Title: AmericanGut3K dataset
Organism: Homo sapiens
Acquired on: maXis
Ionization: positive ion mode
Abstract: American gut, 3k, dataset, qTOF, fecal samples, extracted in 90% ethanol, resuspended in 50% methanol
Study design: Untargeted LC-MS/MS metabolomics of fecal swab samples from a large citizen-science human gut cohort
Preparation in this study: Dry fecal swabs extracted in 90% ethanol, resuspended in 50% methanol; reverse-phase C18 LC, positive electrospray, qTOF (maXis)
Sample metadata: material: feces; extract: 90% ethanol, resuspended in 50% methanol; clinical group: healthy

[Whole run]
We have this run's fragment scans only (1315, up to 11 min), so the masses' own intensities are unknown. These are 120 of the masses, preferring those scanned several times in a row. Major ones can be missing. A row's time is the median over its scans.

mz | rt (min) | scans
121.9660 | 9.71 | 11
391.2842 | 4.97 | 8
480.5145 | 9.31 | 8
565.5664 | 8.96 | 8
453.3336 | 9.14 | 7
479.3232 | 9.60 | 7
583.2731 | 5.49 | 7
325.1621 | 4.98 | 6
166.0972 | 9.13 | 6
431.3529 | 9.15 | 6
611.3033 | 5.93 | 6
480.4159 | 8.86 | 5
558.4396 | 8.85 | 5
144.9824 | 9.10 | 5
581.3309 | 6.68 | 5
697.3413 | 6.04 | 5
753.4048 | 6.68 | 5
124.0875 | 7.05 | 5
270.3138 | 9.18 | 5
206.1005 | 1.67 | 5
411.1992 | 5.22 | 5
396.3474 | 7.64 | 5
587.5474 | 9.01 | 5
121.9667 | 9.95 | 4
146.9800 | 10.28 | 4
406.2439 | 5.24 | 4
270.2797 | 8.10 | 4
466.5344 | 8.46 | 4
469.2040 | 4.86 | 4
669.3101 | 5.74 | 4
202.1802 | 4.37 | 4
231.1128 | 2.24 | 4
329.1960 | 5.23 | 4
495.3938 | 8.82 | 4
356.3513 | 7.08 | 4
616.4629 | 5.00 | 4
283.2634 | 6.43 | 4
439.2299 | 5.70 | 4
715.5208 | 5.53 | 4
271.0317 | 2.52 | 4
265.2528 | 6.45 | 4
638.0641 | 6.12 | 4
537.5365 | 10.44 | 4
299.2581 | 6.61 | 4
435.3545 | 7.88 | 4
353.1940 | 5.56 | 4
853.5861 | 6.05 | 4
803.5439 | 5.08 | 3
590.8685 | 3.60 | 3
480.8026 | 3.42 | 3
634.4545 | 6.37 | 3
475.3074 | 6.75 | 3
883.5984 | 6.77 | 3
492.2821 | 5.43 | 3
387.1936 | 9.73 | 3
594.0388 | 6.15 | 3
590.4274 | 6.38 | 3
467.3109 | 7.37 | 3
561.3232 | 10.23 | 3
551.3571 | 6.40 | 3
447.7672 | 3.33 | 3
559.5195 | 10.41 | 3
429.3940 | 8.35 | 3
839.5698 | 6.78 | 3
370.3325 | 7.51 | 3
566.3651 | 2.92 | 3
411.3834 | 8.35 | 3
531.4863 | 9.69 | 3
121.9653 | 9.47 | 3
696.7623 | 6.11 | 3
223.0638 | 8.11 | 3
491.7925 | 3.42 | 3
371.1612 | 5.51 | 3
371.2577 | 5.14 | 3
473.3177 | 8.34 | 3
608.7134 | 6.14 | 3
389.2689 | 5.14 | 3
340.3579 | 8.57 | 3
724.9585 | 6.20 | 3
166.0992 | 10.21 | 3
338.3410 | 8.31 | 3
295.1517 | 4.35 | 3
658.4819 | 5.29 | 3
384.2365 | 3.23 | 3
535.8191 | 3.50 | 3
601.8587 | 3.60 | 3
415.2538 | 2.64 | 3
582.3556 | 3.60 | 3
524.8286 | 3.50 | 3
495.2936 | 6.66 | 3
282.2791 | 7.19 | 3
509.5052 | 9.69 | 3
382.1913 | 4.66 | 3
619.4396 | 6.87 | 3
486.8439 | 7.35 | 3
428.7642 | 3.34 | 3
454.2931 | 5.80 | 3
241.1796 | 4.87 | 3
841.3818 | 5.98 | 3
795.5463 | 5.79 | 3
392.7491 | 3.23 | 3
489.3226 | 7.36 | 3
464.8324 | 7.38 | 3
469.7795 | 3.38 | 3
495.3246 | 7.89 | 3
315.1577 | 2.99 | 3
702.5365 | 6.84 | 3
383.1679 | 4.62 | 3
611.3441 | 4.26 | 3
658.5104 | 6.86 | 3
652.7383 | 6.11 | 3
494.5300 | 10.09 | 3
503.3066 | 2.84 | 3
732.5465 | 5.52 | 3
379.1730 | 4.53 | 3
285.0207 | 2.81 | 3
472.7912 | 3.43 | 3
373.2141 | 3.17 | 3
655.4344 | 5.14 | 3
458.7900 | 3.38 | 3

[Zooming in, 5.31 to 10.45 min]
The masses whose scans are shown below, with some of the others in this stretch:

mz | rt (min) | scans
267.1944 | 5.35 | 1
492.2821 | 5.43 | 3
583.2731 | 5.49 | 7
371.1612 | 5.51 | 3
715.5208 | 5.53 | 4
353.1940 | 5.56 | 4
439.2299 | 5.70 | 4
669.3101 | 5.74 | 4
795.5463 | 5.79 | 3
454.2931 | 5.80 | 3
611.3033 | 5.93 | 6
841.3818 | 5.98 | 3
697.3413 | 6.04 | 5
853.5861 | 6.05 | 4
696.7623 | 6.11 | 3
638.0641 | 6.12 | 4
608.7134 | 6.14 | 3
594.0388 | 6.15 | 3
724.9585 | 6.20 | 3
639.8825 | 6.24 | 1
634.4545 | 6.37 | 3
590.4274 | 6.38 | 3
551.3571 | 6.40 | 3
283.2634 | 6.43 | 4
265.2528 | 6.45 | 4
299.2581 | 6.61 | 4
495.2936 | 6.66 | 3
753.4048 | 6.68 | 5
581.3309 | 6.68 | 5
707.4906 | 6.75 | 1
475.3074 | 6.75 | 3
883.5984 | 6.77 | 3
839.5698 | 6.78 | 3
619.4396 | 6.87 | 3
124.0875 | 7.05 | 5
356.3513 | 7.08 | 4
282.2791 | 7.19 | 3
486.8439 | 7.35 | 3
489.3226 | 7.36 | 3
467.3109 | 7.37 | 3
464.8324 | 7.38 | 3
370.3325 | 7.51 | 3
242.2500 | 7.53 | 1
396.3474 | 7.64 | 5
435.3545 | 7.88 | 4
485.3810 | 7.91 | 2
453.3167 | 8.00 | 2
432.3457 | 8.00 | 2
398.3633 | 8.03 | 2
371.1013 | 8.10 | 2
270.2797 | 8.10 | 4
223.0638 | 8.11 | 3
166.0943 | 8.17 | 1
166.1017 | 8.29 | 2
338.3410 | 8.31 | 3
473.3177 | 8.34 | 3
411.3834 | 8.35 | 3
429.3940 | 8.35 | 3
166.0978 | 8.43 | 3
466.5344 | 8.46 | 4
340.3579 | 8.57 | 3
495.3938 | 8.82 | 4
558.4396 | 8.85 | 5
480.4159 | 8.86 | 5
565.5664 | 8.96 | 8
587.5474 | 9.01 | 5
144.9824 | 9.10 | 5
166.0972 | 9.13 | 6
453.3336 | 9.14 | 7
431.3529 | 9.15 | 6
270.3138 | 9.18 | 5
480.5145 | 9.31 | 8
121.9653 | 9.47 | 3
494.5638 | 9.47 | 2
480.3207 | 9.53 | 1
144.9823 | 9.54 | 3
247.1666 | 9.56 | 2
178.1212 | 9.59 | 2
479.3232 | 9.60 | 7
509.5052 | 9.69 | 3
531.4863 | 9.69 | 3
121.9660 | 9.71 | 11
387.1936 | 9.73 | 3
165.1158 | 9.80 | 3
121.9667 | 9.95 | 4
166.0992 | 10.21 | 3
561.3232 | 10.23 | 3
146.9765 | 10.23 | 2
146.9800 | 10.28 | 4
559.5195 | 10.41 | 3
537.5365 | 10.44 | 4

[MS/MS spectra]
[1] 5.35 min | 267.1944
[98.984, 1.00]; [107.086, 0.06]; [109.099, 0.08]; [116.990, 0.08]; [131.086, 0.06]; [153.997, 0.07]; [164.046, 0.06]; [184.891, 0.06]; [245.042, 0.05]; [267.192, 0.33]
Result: By mass alone: 107.086 C8H11+. No confident formula. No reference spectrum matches.

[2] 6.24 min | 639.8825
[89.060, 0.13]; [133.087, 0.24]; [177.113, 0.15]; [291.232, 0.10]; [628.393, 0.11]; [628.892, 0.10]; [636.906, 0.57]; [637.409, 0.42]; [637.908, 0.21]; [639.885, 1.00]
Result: By mass alone: 133.087 C6H13O3+, 89.060 C4H9O2+. Commonly read as 133.087 (polyethylene glycol unit), 89.060 (polyethylene glycol unit), though other structures fit. No confident formula. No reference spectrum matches.

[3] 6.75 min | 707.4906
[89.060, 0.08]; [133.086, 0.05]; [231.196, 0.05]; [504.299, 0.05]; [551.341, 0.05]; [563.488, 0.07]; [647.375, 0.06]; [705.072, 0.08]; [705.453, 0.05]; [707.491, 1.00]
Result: Best ion formula, uncertain: C35H72NaO12+. Another ion of the same compound would help confirm this.

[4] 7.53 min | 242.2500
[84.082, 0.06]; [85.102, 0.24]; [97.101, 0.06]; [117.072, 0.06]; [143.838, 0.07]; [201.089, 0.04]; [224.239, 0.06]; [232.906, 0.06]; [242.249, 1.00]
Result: Precursor loses H2O to 224.239. By mass alone: 85.102 C6H13+, 84.082 C5H10N+. Commonly read as 84.082 (lysine or pipecolate immonium), though other structures fit. No confident formula. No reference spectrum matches.

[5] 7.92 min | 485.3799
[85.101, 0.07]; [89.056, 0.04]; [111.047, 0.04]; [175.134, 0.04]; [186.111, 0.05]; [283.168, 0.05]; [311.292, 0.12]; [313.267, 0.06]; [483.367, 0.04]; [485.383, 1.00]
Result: Best ion formula, uncertain: C28H53O6+. This scan alone may not settle the call.

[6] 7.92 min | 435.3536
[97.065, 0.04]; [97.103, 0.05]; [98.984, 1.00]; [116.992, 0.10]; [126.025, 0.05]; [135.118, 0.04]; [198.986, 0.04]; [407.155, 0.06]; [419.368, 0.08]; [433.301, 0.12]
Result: Best ion formula, uncertain: C24H48N2NaO3+. This scan alone may not settle the call. Confidence 0.70.
Possible structures for C24H48N2O3 [M+Na]+ (probability): 2-amino-6-(octadecanoylamino)hexanoic acid, CCCCCCCCCCCCCCCCCC(=O)NCCCCC(N)C(=O)O (0.34); something else (0.66)
Peak formulas, by exact mass: 97.065: C6H9O+

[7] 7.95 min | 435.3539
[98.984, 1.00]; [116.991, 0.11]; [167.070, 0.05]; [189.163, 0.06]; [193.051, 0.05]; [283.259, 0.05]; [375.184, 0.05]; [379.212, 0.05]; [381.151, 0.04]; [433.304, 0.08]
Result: Best ion formula, uncertain: C24H48N2NaO3+. This scan alone may not settle the call. Confidence 0.68.
Possible structures for C24H48N2O3 [M+Na]+ (probability): 2-amino-6-(octadecanoylamino)hexanoic acid, CCCCCCCCCCCCCCCCCC(=O)NCCCCC(N)C(=O)O (0.34); something else (0.66)
Peak formulas, by exact mass: 189.163: C14H21+; 167.070: C9H11O3+

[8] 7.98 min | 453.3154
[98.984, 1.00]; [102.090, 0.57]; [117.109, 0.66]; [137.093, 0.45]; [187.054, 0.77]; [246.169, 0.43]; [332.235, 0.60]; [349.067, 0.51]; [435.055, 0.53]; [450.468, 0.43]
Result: Best ion formula, uncertain: C24H46NaO6+. This scan alone may not settle the call.

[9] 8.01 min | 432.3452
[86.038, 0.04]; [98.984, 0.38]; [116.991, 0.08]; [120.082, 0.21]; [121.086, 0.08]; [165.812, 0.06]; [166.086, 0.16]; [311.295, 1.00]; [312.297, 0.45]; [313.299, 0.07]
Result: Composition C27H46NO3+; not identified further. This scan alone may not settle the call. Confidence 0.97.
Peak formulas, by exact mass: 311.295: C20H39O2+; 166.086: C9H12NO2+

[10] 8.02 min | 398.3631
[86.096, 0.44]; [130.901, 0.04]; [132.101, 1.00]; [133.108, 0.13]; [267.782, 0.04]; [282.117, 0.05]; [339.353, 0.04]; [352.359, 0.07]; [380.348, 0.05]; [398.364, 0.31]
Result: Tentatively 4-methyl-2-(octadecanoylamino)pentanoic acid, CCCCCCCCCCCCCCCCCC(=O)NC(CC(C)C)C(=O)O or a related isomer (C24H47NO3, [M+H]+). This scan alone may not settle the call. Confidence 0.51.
Possible structures for C24H47NO3 [M+H]+ (probability): 4-methyl-2-(octadecanoylamino)pentanoic acid, CCCCCCCCCCCCCCCCCC(=O)NC(CC(C)C)C(=O)O (0.18); something else (0.82)
Peak formulas, by exact mass: 398.364: precursor; 352.359: C23H46NO+ loss of CH2O2; 132.101: C6H14NO2+; 86.096: C5H12N+

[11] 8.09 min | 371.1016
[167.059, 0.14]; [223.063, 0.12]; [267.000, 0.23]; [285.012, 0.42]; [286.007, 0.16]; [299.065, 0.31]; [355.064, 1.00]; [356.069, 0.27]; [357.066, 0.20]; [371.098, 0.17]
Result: Reads as siloxane background ion. Confidence 0.95.

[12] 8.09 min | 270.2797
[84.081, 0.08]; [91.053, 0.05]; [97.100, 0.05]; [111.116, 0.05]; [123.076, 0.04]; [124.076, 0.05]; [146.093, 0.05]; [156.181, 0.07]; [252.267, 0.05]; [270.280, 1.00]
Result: Composition C17H36NO+; not identified further.

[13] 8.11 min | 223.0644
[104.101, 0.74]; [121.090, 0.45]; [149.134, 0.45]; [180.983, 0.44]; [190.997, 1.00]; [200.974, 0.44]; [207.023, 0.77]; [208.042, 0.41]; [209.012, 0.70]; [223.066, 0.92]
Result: Best ion formula, uncertain: C9H19S3+. This scan alone may not settle the call. Some main peaks are unassigned, so the spectrum may be mixed.

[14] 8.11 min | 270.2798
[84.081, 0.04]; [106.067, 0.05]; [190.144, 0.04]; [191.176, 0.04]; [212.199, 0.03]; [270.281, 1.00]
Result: Composition C17H36NO+; not identified further. This scan alone may not settle the call.

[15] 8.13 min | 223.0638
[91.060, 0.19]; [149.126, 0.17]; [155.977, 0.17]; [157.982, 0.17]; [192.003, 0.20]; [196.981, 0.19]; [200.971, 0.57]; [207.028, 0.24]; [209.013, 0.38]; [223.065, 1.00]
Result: Best ion formula, uncertain: C9H19S3+. This scan alone may not settle the call. Some main peaks are unassigned, so the spectrum may be mixed.

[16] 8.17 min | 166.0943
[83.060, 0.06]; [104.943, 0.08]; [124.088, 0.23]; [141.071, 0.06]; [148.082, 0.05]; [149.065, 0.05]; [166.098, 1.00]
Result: By mass alone: 83.060 C4H7N2+. No confident formula. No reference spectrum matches.

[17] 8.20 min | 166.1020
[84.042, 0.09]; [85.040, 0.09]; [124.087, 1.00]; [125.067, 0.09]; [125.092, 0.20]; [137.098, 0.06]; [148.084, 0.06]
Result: No confident formula. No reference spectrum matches.

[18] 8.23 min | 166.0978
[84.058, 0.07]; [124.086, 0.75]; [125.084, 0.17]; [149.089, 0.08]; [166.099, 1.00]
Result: Likely formula C8H11N3O ([M+H]+, ion C8H12N3O+). This scan alone may not settle the call. Confidence 0.71.
Possible structures for C8H11N3O [M+H]+ (probability): N-(2,5-dimethylpyrimidin-4-yl)acetamide, CC(=O)Nc1nc(C)ncc1C (in silico) (0.06); CC(=O)Nc1cnc(C)nc1C (in silico) (0.03); CC(=O)Nc1nc(C)cnc1C (in silico) (0.03); something else (0.88)
Peak formulas, by exact mass: 166.099: precursor; 124.086: C6H10N3+ loss of C2H2O

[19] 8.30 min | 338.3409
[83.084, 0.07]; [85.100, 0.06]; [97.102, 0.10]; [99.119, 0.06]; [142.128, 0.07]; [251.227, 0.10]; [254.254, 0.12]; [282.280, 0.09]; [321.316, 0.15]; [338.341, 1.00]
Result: Best ion formula, uncertain: C22H44NO+.

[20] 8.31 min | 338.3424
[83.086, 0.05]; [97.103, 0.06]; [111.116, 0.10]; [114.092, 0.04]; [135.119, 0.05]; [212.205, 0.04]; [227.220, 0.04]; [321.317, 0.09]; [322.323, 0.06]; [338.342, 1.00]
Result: Composition C22H44NO+; not identified further.

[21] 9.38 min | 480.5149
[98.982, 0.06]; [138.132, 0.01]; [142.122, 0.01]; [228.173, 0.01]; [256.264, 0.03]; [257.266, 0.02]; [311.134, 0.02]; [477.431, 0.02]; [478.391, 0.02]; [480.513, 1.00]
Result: Best ion formula, uncertain: C32H66NO+. This scan alone may not settle the call.

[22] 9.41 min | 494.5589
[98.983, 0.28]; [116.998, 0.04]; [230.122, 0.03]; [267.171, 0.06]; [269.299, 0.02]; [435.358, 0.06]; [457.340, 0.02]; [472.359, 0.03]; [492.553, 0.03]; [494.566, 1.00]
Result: No confident formula. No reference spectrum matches.

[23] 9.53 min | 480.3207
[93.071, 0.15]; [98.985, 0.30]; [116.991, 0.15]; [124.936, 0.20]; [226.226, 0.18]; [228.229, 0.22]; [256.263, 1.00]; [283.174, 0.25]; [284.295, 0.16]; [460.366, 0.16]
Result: By mass alone: 93.071 C7H9+. No confident formula. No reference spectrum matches.

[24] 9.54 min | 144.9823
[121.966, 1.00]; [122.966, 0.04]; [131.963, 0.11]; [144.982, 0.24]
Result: Reads as inorganic or metal-containing ion. Confidence 0.80.

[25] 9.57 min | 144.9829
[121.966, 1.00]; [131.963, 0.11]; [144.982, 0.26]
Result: Reads as inorganic or metal-containing ion. Confidence 0.80.

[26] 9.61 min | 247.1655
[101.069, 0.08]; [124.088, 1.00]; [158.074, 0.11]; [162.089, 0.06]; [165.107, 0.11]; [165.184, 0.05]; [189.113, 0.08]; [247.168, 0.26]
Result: Best ion formula, uncertain: C12H19N6+. This scan alone may not settle the call. Confidence 0.88.
Peak formulas, by exact mass: 247.168: precursor; 189.113: C10H13N4+ loss of C2H6N2; 124.088: C6H10N3+

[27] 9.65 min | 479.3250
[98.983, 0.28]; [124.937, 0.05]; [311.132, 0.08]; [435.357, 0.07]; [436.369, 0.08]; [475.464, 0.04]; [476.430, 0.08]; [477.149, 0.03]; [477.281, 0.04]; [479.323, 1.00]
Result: Best ion formula, uncertain: C28H44N2NaO3+. Another ion of the same compound would help confirm this.

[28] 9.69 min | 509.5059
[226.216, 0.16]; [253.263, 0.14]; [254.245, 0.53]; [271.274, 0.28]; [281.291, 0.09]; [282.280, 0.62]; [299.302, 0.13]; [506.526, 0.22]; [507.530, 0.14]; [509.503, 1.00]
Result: Best ion formula, uncertain: C32H65N2O2+. This scan alone may not settle the call.

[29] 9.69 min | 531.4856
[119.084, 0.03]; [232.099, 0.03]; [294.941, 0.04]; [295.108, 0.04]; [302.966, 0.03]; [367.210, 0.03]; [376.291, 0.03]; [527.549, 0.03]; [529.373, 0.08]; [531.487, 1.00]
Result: Best ion formula, uncertain: C32H64N2NaO2+. Another ion of the same compound would help confirm this.

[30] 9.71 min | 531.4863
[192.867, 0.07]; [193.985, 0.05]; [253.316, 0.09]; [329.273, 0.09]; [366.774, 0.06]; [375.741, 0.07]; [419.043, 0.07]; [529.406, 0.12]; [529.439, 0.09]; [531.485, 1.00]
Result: Best ion formula, uncertain: C32H64N2NaO2+. Another ion of the same compound would help confirm this.

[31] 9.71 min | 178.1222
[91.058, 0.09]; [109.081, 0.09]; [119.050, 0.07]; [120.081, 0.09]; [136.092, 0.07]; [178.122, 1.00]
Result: Likely formula C11H15NO ([M+H]+, ion C11H16NO+).

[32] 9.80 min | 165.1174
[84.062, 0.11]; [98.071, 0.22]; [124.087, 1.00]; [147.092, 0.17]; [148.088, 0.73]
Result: No confident formula. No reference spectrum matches.

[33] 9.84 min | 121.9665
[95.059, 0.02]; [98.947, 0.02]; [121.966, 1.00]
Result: Reads as inorganic or metal-containing ion. This scan alone may not settle the call. Confidence 0.68.

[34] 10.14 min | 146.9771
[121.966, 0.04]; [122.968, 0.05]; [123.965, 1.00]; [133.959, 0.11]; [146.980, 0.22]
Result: Reads as inorganic or metal-containing ion. Confidence 0.80.

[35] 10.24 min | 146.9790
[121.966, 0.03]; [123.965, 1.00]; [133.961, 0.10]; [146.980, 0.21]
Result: Reads as inorganic or metal-containing ion. Confidence 0.80.

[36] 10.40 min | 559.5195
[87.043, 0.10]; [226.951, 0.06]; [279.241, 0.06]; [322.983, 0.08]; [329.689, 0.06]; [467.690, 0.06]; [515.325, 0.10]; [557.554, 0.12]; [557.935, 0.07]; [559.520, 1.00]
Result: Best ion formula, uncertain: C34H68N2NaO2+. Another ion of the same compound would help confirm this.

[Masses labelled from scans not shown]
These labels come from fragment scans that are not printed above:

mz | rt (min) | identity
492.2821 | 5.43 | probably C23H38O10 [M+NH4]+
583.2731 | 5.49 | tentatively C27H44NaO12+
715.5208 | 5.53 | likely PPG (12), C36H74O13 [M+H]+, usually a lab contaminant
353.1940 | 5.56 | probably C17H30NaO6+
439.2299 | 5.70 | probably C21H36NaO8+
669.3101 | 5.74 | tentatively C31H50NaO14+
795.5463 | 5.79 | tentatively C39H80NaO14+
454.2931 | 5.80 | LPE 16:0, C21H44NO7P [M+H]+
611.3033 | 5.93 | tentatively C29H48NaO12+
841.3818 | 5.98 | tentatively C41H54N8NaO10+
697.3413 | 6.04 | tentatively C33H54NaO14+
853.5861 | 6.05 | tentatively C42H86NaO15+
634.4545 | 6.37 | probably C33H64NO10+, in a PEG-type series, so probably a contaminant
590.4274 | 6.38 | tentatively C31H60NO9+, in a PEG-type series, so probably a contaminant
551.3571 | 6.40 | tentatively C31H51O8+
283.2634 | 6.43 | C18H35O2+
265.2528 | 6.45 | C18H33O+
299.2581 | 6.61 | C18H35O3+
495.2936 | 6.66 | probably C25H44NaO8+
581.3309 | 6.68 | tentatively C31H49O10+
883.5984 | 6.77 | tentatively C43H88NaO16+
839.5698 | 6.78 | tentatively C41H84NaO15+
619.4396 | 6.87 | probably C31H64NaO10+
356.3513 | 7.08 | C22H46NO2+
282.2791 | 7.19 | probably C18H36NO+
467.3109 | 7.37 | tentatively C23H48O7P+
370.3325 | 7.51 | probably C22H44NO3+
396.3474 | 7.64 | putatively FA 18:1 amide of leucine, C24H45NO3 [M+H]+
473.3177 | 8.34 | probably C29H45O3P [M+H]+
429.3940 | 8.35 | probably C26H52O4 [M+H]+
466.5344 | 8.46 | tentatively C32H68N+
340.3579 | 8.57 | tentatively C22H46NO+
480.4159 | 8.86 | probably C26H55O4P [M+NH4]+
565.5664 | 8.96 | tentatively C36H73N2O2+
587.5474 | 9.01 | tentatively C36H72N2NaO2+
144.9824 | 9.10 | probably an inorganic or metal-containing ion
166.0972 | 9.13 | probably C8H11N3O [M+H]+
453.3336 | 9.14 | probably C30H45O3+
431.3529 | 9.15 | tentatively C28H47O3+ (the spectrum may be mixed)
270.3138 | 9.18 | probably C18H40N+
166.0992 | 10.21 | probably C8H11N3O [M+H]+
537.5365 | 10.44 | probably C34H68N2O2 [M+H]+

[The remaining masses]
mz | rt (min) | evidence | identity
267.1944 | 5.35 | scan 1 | not assigned
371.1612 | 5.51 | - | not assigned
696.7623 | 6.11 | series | likely a PEG-type polymer or detergent, one of a series with steps of C2H4O
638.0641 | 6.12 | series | likely a PEG-type polymer or detergent, one of a series with steps of C2H4O
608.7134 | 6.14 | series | likely a PEG-type polymer or detergent, one of a series with steps of C2H4O
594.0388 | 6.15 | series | likely a PEG-type polymer or detergent, one of a series with steps of C2H4O
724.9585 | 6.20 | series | likely a PEG-type polymer or detergent, one of a series with steps of C2H4O
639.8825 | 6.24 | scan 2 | not assigned
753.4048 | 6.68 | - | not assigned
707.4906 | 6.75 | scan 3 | tentatively C35H72NaO12+
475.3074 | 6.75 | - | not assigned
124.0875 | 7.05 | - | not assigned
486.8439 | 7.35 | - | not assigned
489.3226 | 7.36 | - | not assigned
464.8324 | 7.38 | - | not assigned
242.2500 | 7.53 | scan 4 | not assigned
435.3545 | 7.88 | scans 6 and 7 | tentatively C24H48N2NaO3+
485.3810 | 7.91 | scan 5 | tentatively C28H53O6+
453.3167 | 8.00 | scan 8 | tentatively C24H46NaO6+
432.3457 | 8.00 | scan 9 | probably C27H46NO3+
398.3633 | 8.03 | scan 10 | tentatively 4-methyl-2-(octadecanoylamino)pentanoic acid or an isomer, C24H47NO3 [M+H]+
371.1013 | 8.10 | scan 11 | probably a siloxane background ion
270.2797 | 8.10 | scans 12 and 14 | probably C17H36NO+
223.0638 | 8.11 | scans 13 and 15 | tentatively C9H19S3+ (the spectrum may be mixed)
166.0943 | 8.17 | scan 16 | not assigned
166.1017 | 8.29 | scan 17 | not assigned
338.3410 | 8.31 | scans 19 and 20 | tentatively C22H44NO+
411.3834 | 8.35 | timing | probably [M+H-H2O]+ of the molecule that gives 429.3940 (C26H52O4)
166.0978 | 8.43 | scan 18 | probably C8H11N3O [M+H]+
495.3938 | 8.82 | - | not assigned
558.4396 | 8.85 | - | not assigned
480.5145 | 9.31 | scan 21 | tentatively C32H66NO+
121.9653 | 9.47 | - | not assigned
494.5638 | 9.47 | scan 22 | not assigned
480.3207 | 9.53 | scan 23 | not assigned
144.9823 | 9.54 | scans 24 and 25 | probably an inorganic or metal-containing ion
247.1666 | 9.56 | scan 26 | tentatively C12H19N6+
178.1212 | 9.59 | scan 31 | probably C11H15NO [M+H]+
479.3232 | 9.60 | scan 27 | tentatively C28H44N2NaO3+
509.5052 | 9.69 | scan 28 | tentatively C32H65N2O2+
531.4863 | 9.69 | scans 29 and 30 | tentatively C32H64N2NaO2+
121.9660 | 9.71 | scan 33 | probably an inorganic or metal-containing ion
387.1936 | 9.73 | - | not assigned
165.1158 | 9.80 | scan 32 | not assigned
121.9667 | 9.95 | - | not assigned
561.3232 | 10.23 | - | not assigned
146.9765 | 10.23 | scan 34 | probably an inorganic or metal-containing ion
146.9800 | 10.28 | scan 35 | probably an inorganic or metal-containing ion
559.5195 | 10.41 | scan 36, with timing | probably [M+Na]+ of the molecule that gives 537.5365 (C34H68N2O2)

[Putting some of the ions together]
- At 8.35 min, 2 masses probably come from one molecule, C26H52O4: 429.3940 [M+H]+ and 411.3834 [M+H-H2O]+.
- At 10.44 min, 2 masses probably come from one molecule, C34H68N2O2: 537.5365 [M+H]+ and 559.5195 [M+Na]+.